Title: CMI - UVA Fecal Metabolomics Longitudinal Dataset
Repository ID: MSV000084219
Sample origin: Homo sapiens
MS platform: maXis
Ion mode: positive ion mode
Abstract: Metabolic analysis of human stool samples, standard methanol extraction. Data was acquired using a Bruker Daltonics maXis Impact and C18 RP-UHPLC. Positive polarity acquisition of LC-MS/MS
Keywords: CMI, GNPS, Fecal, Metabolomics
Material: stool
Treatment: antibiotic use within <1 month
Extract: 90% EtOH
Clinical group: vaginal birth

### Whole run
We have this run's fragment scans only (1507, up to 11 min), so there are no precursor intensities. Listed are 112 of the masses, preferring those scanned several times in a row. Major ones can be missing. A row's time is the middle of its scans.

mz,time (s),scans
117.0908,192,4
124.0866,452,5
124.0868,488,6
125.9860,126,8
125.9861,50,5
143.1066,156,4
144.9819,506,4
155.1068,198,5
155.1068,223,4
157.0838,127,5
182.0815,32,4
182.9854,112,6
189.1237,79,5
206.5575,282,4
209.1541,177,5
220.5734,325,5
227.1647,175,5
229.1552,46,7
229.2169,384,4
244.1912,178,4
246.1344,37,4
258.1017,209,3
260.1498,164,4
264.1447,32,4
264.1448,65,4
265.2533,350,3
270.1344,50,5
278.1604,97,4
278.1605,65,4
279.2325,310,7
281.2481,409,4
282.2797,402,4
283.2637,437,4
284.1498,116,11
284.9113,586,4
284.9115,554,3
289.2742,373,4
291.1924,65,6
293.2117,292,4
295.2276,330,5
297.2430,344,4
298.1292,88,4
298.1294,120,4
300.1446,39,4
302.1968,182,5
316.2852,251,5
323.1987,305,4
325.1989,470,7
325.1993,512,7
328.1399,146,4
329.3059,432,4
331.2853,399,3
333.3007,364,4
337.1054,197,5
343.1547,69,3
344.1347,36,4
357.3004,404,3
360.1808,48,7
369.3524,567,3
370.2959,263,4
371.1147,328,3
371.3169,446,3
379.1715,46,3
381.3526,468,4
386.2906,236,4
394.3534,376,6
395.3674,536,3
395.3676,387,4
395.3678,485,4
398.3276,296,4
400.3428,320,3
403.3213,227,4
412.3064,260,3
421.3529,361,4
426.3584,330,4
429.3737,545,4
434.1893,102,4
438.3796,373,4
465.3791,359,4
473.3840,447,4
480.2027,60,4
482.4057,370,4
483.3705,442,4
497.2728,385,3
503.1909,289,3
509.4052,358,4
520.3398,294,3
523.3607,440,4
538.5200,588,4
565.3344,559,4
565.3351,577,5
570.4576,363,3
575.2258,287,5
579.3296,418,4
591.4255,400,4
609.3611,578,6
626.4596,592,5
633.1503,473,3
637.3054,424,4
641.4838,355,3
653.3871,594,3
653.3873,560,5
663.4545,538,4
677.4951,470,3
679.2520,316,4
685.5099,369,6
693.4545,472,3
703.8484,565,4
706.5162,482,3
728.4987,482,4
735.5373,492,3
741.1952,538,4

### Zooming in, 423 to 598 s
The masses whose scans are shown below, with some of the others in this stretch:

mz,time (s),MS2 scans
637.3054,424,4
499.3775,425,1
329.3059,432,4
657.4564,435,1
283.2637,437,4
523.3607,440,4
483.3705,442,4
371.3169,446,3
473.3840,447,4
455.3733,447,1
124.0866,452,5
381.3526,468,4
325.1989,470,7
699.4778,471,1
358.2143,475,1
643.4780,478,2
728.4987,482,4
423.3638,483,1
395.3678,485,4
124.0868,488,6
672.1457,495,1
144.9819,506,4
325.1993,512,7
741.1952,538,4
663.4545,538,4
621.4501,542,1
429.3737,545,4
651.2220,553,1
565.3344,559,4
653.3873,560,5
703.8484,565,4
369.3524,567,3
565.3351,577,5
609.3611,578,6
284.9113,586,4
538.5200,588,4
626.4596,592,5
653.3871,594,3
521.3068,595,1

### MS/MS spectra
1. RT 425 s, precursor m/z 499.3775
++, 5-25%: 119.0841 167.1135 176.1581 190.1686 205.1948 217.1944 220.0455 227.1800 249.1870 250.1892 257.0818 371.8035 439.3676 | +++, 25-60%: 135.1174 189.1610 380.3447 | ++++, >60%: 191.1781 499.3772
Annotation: Ion formula probably C32H51O4+. A better scan would help confirm this.

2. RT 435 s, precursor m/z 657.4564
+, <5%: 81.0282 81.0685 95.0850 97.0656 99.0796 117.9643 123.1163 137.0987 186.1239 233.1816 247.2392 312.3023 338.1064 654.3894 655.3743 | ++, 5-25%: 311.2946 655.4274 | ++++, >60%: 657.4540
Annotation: Fragments with one fitting formula: 123.1163 C9H15+, 95.0850 C7H11+. Formula: undetermined. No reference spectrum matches.

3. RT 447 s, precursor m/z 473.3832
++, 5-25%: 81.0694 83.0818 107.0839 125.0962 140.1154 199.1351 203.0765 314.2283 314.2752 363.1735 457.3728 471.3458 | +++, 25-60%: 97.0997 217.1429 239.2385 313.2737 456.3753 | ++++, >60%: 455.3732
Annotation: Ion formula probably C27H53O6+.
Peak formulas, by exact mass: 455.3732 = C27H51O5+ (H2O lost); 313.2737 = C19H37O3+; 217.1429 = C11H21O4+; 125.0962 = C8H13O+; 81.0694 = C6H9+

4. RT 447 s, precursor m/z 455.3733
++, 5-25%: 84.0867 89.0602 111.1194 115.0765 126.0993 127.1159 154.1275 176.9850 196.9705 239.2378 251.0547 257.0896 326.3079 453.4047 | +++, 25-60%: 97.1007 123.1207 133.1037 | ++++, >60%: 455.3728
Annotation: The ion is C27H51O5+. This ion alone may not settle the call. Much of the strong signal is not assigned to this ion.

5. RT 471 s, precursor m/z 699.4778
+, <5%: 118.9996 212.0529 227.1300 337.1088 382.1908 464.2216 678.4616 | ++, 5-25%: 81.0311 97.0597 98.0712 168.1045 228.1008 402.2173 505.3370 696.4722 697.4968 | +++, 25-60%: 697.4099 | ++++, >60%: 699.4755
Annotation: Fragments with one fitting formula: 98.0712 C4H8N3+. Formula: undetermined. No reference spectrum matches.

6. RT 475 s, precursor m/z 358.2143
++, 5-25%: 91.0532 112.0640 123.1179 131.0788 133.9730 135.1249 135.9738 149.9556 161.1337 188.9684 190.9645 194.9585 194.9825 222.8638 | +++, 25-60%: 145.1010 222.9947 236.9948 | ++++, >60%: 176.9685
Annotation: Fragments with one fitting formula: 145.1010 C11H13+. Formula: undetermined. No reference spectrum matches.

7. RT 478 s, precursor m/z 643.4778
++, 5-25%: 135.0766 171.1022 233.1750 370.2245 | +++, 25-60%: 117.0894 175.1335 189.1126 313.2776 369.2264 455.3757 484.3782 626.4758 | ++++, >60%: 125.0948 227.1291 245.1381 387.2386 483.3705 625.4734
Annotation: The ion is C36H67O9+. A better scan would help confirm this.

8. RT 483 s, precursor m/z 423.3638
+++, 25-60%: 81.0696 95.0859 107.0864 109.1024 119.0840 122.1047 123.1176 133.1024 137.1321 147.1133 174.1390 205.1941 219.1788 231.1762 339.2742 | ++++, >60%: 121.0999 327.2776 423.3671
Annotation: Fragments with one fitting formula: 147.1133 C6H15N2O2+, 137.1321 C10H17+, 95.0859 C7H11+, 81.0696 C6H9+. Formula: undetermined. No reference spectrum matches.

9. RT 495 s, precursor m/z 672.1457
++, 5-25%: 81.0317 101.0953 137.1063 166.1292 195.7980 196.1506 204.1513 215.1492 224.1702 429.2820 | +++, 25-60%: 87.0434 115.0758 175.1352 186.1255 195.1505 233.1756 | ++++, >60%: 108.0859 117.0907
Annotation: Fragments with one fitting formula: 115.0758 C6H11O2+, 87.0434 C4H7O2+. Formula: undetermined. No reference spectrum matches.

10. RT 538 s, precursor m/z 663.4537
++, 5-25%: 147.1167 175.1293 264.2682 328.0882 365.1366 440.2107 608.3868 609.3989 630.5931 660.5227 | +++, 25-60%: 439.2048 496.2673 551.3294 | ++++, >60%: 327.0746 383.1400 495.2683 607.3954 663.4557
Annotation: The ion is C42H64O4P+.

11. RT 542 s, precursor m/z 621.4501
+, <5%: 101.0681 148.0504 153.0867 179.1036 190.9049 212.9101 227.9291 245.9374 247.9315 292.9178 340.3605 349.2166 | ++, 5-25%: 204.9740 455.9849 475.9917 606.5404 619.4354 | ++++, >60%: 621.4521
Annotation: Ion formula probably C38H62NaO5+. This ion alone may not settle the call.

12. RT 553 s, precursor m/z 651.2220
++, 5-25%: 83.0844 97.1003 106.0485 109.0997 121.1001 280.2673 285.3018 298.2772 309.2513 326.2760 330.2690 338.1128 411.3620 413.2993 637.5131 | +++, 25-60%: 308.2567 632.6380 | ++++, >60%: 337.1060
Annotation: Ion formula probably C36H36NaO10+.

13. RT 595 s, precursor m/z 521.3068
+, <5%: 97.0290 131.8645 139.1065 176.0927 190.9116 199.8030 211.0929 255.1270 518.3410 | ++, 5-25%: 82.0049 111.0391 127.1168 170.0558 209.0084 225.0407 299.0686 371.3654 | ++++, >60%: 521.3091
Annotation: Fragments with one fitting formula: 170.0558 C6H8N3O3+, 97.0290 C5H5O2+. Formula: undetermined. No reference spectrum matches.

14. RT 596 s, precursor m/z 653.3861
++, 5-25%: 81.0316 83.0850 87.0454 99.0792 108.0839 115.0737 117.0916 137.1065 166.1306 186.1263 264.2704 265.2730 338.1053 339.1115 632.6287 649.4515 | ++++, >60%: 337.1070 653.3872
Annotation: Fragments with one fitting formula: 117.0916 C6H13O2+, 83.0850 C6H11+. Formula: undetermined. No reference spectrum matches.

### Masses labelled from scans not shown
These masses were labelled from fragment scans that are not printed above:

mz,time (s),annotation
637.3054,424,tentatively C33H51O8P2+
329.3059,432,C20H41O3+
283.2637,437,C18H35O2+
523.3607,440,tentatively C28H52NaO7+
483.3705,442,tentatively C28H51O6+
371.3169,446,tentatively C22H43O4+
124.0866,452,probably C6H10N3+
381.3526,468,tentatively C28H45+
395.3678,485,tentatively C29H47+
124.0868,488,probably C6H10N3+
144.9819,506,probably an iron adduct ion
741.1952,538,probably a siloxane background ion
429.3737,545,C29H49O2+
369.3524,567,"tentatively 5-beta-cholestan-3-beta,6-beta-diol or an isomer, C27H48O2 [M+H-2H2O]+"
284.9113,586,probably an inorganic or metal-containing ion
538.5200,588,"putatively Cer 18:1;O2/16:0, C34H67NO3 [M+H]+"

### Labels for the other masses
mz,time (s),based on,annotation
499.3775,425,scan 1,tentatively C32H51O4+
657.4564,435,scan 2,not assigned
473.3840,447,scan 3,tentatively C27H53O6+
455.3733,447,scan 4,probably C27H51O5+ (the spectrum may be mixed)
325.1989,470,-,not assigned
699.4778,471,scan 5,not assigned
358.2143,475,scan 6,not assigned
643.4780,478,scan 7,probably C36H67O9+
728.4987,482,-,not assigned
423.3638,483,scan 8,not assigned
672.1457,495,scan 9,not assigned
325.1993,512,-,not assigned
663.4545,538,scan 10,probably C42H64O4P+
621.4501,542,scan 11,tentatively C38H62NaO5+
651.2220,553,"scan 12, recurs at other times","tentatively C36H36NaO10+ (perhaps background, or a peak's tail)"
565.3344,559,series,"likely a PEG-type polymer or detergent, one of a series with steps of C2H4O"
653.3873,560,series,"likely a PEG-type polymer or detergent, one of a series with steps of C2H4O"
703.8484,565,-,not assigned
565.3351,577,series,"likely a PEG-type polymer or detergent, one of a series with steps of C2H4O"
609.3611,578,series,"likely a PEG-type polymer or detergent, one of a series with steps of C2H4O"
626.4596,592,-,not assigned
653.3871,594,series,"likely a PEG-type polymer or detergent, one of a series with steps of C2H4O"
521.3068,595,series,"likely a PEG-type polymer or detergent, one of a series with steps of C2H4O"